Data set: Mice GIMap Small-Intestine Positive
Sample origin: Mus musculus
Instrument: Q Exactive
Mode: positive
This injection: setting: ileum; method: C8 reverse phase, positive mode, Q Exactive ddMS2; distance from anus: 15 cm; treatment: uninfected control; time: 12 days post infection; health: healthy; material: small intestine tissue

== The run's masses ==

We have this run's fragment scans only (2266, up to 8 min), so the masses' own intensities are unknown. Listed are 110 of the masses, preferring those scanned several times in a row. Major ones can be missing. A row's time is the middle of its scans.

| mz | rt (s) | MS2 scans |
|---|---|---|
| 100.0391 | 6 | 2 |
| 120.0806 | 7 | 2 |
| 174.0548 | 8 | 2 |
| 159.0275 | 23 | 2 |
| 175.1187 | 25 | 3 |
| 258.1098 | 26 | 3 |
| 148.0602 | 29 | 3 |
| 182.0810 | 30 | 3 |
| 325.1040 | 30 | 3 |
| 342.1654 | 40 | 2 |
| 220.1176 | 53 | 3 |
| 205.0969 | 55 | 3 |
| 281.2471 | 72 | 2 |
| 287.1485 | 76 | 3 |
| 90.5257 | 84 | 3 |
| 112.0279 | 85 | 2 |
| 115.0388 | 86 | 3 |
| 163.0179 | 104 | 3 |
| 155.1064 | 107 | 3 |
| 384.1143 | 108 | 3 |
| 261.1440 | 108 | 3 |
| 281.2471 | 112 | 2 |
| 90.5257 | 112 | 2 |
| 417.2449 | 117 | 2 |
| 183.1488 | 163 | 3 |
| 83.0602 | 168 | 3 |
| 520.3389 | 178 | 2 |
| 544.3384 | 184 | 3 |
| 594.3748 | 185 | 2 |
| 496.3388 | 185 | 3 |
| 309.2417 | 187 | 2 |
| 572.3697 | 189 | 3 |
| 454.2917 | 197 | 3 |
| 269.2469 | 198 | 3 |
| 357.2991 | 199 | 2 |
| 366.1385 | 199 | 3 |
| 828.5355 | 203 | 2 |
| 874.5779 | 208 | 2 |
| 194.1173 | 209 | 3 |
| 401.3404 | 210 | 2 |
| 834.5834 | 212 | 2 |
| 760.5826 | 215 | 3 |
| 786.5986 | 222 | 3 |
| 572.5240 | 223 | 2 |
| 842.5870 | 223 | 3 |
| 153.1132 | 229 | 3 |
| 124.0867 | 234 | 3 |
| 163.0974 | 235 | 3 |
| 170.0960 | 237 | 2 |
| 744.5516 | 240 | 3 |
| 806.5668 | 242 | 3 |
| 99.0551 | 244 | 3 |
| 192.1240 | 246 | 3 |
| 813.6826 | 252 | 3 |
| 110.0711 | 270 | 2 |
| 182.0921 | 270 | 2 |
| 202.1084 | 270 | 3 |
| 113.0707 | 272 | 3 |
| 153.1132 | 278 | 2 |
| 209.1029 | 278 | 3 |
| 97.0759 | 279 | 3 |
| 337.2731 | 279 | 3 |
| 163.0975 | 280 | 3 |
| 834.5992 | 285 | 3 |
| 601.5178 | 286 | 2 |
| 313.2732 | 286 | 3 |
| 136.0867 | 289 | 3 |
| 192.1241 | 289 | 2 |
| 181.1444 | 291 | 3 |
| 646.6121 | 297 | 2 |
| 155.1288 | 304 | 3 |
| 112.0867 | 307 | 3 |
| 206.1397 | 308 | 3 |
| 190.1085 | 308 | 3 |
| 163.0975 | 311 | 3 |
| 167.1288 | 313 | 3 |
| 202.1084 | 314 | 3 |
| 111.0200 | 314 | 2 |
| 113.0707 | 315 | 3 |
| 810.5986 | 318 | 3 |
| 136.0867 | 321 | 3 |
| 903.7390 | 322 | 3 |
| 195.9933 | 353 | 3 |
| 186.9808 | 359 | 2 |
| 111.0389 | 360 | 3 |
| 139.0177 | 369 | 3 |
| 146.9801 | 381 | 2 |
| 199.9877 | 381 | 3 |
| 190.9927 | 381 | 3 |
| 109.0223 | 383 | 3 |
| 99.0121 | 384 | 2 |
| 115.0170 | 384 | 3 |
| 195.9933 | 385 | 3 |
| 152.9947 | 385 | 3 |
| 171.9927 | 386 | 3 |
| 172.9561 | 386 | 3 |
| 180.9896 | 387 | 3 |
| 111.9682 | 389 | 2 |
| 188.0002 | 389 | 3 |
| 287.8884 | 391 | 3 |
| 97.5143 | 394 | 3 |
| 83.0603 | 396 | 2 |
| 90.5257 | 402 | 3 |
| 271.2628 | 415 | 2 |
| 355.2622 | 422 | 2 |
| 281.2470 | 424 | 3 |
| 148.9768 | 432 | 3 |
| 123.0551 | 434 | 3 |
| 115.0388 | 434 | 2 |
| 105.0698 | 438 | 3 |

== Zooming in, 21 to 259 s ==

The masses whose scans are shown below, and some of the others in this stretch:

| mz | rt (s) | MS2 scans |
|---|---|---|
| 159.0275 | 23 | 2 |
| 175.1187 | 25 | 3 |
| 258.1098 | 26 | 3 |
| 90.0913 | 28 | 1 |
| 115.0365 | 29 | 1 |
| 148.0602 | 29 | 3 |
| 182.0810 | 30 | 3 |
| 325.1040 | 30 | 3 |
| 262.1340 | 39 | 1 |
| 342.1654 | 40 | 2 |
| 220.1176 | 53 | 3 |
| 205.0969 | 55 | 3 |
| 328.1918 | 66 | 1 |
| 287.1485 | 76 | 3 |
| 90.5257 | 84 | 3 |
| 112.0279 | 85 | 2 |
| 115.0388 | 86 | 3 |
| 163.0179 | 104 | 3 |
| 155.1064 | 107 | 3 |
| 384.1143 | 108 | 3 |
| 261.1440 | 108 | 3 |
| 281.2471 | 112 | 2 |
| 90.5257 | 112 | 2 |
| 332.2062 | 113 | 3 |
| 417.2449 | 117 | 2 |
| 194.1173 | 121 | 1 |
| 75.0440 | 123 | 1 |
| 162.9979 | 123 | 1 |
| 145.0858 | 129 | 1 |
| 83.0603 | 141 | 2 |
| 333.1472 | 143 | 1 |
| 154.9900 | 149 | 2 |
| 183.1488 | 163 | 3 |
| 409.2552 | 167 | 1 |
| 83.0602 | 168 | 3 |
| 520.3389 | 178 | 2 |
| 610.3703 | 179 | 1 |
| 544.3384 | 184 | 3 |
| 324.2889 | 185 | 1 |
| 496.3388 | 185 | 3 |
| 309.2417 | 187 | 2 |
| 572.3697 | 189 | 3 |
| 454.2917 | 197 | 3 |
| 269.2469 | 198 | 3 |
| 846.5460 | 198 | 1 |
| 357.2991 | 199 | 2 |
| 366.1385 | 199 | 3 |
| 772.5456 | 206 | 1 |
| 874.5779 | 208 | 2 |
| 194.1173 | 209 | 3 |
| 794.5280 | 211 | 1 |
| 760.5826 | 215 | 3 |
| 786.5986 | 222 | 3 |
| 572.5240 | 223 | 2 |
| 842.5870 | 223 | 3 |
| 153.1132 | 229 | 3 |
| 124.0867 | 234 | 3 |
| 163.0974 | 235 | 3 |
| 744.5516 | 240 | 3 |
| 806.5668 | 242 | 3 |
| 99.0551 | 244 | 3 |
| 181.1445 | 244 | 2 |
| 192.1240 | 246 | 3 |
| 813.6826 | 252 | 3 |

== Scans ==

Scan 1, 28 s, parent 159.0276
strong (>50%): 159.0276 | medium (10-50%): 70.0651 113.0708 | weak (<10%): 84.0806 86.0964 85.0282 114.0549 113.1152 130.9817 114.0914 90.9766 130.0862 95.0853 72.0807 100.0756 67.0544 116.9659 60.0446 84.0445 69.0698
Best ion formula, uncertain: C5H4N4NaO+. Possibly formed in the source.

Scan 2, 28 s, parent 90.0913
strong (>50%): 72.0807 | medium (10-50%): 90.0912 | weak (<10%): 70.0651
Tentatively Dimethylethanolamine, CN(C)CCO or a related isomer (C4H11NO, [M+H]+). (p = 0.52). Likely class: Organonitrogen compounds.
Structure candidates for C4H11NO [M+H]+, most likely first:
0.45 Dimethylethanolamine, CN(C)CCO
0.55 something else
Annotated peaks:
m/z 90.0912 precursor
m/z 72.0807 C4H10N+

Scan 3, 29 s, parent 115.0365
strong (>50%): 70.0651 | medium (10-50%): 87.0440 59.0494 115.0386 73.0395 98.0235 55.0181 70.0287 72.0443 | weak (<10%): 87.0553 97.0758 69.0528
Low-mass fragments fit 73.0395 C2H5N2O+, 70.0287 C3H4NO+, 59.0494 C3H7O+. No formula scored well. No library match.

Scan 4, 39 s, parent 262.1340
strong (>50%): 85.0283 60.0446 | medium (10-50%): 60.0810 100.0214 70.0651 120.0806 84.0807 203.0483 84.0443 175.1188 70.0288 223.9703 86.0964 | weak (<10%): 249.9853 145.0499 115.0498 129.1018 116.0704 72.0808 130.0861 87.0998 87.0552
Low-mass fragments fit 129.1018 C6H13N2O+, 120.0806 C8H10N+, 115.0498 C4H7N2O2+, 87.0552 C3H7N2O+, 84.0807 C5H10N+, 72.0808 C4H10N+, 70.0651 C4H8N+, 60.0810 C3H10N+, 60.0446 C2H6NO+. Commonly read as 120.0806 (phenylalanine immonium), 84.0807 (lysine or pipecolate immonium), 70.0651 (proline immonium), though other structures fit. No formula scored well. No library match.

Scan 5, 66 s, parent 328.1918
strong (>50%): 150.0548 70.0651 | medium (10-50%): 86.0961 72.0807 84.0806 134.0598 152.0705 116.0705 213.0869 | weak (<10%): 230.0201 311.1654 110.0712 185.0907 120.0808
Low-mass fragments fit 152.0705 C8H10NO2+, 116.0705 C5H10NO2+, 86.0961 C5H12N+, 84.0806 C5H10N+, 72.0807 C4H10N+, 70.0651 C4H8N+. Commonly read as 86.0961 (leucine or isoleucine immonium), 84.0806 (lysine or pipecolate immonium), 70.0651 (proline immonium), though other structures fit. No formula scored well. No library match.

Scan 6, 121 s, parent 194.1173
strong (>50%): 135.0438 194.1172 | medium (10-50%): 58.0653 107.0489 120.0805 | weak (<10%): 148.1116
Tentatively (4-carboxyphenyl)methyl-trimethylazanium, C[N+](C)(C)Cc1ccc(C(=O)O)cc1 or a related isomer (C11H16NO2, [M]+). (p = 0.52).
Structure candidates for C11H16NO2 [M]+, most likely first:
0.40 (4-carboxyphenyl)methyl-trimethylazanium, C[N+](C)(C)Cc1ccc(C(=O)O)cc1
0.06 (3-carboxyphenyl)methyl-trimethylazanium, C[N+](C)(C)Cc1cccc(C(=O)O)c1
0.54 something else
Annotated peaks:
m/z 194.1172 precursor
m/z 148.1116 C10H14N+
m/z 135.0438 C8H7O2+
m/z 120.0805 C8H10N+
m/z 107.0489 C7H7O+
m/z 58.0653 C3H8N+

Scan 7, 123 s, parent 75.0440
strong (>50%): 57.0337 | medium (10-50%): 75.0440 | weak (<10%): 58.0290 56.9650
C3H7O2+; most likely C3H6O2 as [M+H]+. No structure assigned. (p = 0.98).
Structure candidates, most likely first:
0.24 propionate, CCC(=O)O as [M+H]+
0.13 Reuterin, O=CCCO as [M+H]+
0.11 Hydroxyacetone, CC(=O)CO as [M+H]+
0.05 Glycerol, OCC(O)CO as [M+H-H2O]+
0.47 something else
Annotated peaks:
m/z 75.0440 precursor
m/z 57.0337 C3H5O+

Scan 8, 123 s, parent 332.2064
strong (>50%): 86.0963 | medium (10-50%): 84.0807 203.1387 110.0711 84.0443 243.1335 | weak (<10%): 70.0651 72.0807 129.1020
Best ion formula, uncertain: C16H30NO6+. A better scan would help confirm this. (p = 0.68).
Annotated peaks:
m/z 86.0963 C5H12N+
m/z 84.0807 C5H10N+
m/z 84.0443 C4H6NO+
m/z 72.0807 C4H10N+
m/z 70.0651 C4H8N+

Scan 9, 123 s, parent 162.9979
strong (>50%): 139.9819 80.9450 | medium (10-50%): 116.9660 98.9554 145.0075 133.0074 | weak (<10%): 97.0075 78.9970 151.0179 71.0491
Likely inorganic or metal-containing ion. A better scan would help confirm this. (p = 0.78)

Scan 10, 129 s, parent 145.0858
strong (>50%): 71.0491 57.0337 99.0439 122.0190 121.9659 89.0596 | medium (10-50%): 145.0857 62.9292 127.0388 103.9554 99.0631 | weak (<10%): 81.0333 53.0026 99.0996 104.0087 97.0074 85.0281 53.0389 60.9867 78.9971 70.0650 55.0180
The ion is C7H13O3+. (p = 1.00).
Structure candidates, most likely first:
0.21 1-butyrylglycerol, CCCC(=O)OCC(O)CO as [M+H-H2O]+
0.03 3-oxopropyl butanoate, CCCC(=O)OCCC=O as [M+H]+
0.76 something else
Annotated peaks:
m/z 145.0857 precursor
m/z 99.0439 C5H7O2+
m/z 89.0596 C4H9O2+
m/z 85.0281 C4H5O2+
m/z 81.0333 C5H5O+
m/z 71.0491 C4H7O+
m/z 57.0337 C3H5O+
m/z 55.0180 C3H3O+
m/z 53.0389 C4H5+
m/z 53.0026 C3HO+

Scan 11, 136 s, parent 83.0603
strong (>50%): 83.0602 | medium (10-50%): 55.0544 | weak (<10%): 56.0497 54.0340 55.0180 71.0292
C4H7N2+; most likely C4H6N2 as [M+H]+. No structure assigned. (p = 0.91).
Structure candidates for C4H6N2 [M+H]+, most likely first:
0.23 Fomepizole, Cc1cn[nH]c1
0.04 4-methylimidazole, Cc1cnc[nH]1
0.73 something else
Annotated peaks:
m/z 83.0602 precursor
m/z 56.0497 C3H6N+
m/z 54.0340 C3H4N+

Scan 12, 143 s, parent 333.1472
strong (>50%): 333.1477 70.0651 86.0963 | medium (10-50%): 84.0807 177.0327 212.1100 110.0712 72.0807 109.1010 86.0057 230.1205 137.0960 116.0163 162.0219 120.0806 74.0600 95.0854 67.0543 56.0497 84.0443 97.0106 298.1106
Best ion formula, uncertain: C14H25N2O5S+. A better scan would help confirm this. (p = 0.82).
Annotated peaks:
m/z 333.1477 precursor
m/z 298.1106 C14H20NO4S+
m/z 230.1205 C11H20NO2S+
m/z 212.1100 C11H18NOS+
m/z 162.0219 C5H8NO3S+
m/z 137.0960 C9H13O+
m/z 120.0806 C8H10N+
m/z 116.0163 C4H6NOS+
m/z 109.1010 C8H13+
m/z 97.0106 C5H5S+
m/z 95.0854 C7H11+
m/z 86.0963 C5H12N+
m/z 86.0057 C3H4NS+
m/z 84.0807 C5H10N+
m/z 84.0443 C4H6NO+
m/z 74.0600 C3H8NO+
m/z 72.0807 C4H10N+
m/z 70.0651 C4H8N+
m/z 67.0543 C5H7+
m/z 56.0497 C3H6N+

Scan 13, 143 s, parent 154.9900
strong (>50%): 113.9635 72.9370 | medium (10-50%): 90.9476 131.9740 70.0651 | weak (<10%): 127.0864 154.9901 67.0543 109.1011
Likely inorganic or metal-containing ion. (p = 0.80)

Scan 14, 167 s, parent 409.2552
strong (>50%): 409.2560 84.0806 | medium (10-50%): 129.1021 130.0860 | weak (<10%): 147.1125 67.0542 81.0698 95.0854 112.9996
Low-mass fragments fit 147.1125 C6H15N2O2+, 130.0860 C6H12NO2+, 129.1021 C6H13N2O+, 95.0854 C7H11+, 84.0806 C5H10N+, 81.0698 C6H9+, 67.0542 C5H7+. Commonly read as 84.0806 (lysine or pipecolate immonium), though other structures fit. Candidate ion formulas, none certain: C19H33N6O4+, score 0.15. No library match.

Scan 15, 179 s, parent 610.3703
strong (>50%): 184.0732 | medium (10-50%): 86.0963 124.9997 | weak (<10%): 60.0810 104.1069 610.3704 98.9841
A weak lead: PC 21:1;O2, C29H56NO10P, [M+H]+. (p = 0.97).
Annotated peaks:
m/z 610.3704 precursor
m/z 184.0732 C5H15NO4P+
m/z 124.9997 C2H6O4P+
m/z 104.1069 C5H14NO+
m/z 98.9841 H4O4P+
m/z 86.0963 C5H12N+
m/z 60.0810 C3H10N+

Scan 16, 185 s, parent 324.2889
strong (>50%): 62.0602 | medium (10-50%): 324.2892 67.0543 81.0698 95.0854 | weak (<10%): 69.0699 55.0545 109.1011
[M+H]+ of NAE 18:2, C20H37NO2. (p = 0.99).
Annotated peaks:
m/z 324.2892 precursor
m/z 109.1011 C8H13+
m/z 95.0854 C7H11+
m/z 81.0698 C6H9+
m/z 69.0699 C5H9+
m/z 67.0543 C5H7+
m/z 62.0602 C2H8NO+
m/z 55.0545 C4H7+

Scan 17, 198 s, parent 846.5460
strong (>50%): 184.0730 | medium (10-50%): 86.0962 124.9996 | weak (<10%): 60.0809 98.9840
A weak lead: PC 36:4;O4, C44H80NO12P, [M+H]+. (p = 0.51).
Annotated peaks:
m/z 184.0730 C5H15NO4P+
m/z 124.9996 C2H6O4P+
m/z 98.9840 H4O4P+
m/z 86.0962 C5H12N+
m/z 60.0809 C3H10N+

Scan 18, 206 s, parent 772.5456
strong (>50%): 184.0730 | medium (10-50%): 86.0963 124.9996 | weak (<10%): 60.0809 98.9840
Likely the lipid PC 34:3;O (C42H78NO9P, [M+H]+). (p = 0.87).
Annotated peaks:
m/z 184.0730 C5H15NO4P+
m/z 124.9996 C2H6O4P+
m/z 98.9840 H4O4P+
m/z 86.0963 C5H12N+
m/z 60.0809 C3H10N+

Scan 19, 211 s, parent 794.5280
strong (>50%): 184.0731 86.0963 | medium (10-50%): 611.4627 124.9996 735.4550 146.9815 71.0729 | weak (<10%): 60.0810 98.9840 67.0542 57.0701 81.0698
Appears at about the same time as scan 18, and together they fit one molecule, C42H78NO9P, as [M+H]+ there and [M+Na]+ here. The ion is then C42H78NNaO9P+.
Annotated peaks:
m/z 735.4550 C39H69NaO9P+
m/z 146.9815 C2H5NaO4P+
m/z 86.0963 C5H12N+
m/z 81.0698 C6H9+
m/z 67.0542 C5H7+
m/z 60.0810 C3H10N+
m/z 57.0701 C4H9+

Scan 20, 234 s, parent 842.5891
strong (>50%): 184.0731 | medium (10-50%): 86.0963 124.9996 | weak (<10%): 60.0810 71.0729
A weak lead: PC 38:4;O2, C46H84NO10P, [M+H]+. (p = 0.68).
Annotated peaks:
m/z 184.0731 C5H15NO4P+
m/z 124.9996 C2H6O4P+
m/z 86.0963 C5H12N+
m/z 60.0810 C3H10N+

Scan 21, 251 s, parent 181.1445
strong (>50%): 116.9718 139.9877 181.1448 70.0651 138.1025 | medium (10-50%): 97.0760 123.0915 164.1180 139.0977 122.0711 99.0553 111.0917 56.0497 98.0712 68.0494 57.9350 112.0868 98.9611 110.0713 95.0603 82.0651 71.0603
Best ion formula, uncertain: C9H17N4+. (p = 0.68).
Annotated peaks:
m/z 181.1448 precursor
m/z 164.1180 C9H14N3+
m/z 139.0977 C6H11N4+
m/z 138.1025 C7H12N3+
m/z 123.0915 C7H11N2+
m/z 122.0711 C6H8N3+
m/z 112.0868 C5H10N3+
m/z 111.0917 C6H11N2+
m/z 110.0713 C5H8N3+
m/z 98.0712 C4H8N3+
m/z 97.0760 C5H9N2+
m/z 95.0603 C5H7N2+
m/z 82.0651 C5H8N+
m/z 71.0603 C3H7N2+
m/z 70.0651 C4H8N+
m/z 68.0494 C4H6N+
m/z 56.0497 C3H6N+

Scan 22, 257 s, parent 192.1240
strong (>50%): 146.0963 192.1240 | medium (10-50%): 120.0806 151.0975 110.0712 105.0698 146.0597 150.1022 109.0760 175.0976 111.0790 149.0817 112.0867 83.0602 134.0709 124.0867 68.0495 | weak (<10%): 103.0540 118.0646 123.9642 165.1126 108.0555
Best ion formula, uncertain: C9H14N5+. (p = 0.78).
Annotated peaks:
m/z 192.1240 precursor
m/z 175.0976 C9H11N4+
m/z 165.1126 C8H13N4+
m/z 151.0975 C7H11N4+
m/z 150.1022 C8H12N3+
m/z 149.0817 C7H9N4+
m/z 134.0709 C7H8N3+
m/z 124.0867 C6H10N3+
m/z 112.0867 C5H10N3+
m/z 110.0712 C5H8N3+
m/z 109.0760 C6H9N2+
m/z 108.0555 C5H6N3+
m/z 83.0602 C4H7N2+
m/z 68.0495 C4H6N+

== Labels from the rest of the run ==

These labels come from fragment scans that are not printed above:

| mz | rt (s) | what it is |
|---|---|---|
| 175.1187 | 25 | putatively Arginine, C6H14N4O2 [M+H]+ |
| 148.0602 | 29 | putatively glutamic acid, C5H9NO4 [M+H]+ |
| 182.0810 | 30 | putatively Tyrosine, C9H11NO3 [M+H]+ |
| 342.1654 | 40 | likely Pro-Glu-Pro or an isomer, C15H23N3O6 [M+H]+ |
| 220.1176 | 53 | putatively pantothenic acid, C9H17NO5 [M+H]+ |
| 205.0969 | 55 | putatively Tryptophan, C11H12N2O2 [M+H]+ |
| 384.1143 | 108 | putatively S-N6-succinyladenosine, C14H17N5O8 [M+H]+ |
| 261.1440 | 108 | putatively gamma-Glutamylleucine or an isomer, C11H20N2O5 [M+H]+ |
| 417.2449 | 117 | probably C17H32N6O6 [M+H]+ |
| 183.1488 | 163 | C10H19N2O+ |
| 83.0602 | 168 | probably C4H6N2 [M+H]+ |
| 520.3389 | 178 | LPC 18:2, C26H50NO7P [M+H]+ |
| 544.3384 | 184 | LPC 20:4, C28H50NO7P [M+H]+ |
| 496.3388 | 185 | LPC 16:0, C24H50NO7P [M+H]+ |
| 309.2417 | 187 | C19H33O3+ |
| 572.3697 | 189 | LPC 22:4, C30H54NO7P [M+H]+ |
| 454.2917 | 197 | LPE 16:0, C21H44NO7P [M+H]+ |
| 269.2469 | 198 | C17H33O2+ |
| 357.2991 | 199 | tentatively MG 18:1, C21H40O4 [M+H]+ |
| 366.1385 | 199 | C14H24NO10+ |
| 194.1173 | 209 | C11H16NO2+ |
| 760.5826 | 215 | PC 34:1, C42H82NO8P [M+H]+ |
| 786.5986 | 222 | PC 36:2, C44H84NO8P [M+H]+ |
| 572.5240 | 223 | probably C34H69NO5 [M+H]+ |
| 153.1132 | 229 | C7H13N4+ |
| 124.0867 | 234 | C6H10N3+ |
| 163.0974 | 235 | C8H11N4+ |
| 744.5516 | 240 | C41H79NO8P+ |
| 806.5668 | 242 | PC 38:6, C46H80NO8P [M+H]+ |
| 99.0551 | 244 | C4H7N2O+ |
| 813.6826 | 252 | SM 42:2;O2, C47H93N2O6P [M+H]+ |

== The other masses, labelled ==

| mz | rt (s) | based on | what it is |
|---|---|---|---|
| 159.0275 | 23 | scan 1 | tentatively C5H4N4NaO+ |
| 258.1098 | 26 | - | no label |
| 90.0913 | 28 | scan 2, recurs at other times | tentatively Dimethylethanolamine or an isomer, C4H11NO [M+H]+ (perhaps background, or a peak's tail) |
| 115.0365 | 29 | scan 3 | no label |
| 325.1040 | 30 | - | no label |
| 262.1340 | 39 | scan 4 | no label |
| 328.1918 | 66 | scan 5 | no label |
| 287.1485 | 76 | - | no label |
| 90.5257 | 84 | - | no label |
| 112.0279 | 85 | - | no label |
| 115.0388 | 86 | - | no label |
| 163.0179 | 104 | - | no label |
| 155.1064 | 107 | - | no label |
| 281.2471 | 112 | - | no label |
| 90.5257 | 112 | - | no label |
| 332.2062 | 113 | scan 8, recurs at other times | tentatively C16H30NO6+ (perhaps background, or a peak's tail) |
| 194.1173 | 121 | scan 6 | tentatively (4-carboxyphenyl)methyl-trimethylazanium or an isomer, C11H16NO2 [M]+, usually a lab contaminant |
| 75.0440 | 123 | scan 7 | probably C3H6O2 [M+H]+ |
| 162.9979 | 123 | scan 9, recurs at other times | probably an inorganic or metal-containing ion (perhaps background, or a peak's tail) |
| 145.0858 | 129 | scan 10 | C7H13O3+ |
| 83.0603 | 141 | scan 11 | probably C4H6N2 [M+H]+ |
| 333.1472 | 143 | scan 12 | tentatively C14H25N2O5S+ |
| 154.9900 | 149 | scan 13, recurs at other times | probably an inorganic or metal-containing ion (perhaps background, or a peak's tail) |
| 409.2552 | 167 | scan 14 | no label |
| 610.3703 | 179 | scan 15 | tentatively PC 21:1;O2, C29H56NO10P [M+H]+ |
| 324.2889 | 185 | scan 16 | NAE 18:2, C20H37NO2 [M+H]+ |
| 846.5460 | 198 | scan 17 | tentatively PC 36:4;O4, C44H80NO12P [M+H]+ |
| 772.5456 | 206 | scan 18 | likely PC 34:3;O, C42H78NO9P [M+H]+ |
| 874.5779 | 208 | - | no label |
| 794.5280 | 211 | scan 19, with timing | probably [M+Na]+ of the molecule that gives 772.5456 (likely PC 34:3;O) |
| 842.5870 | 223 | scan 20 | tentatively PC 38:4;O2, C46H84NO10P [M+H]+ |
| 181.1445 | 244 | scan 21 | tentatively C9H17N4+ |
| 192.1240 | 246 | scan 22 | tentatively C9H14N5+ |

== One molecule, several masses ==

- At 206 s, 2 masses probably come from one molecule, likely PC 34:3;O (C42H78NO9P): 772.5456 [M+H]+ and 794.5280 [M+Na]+.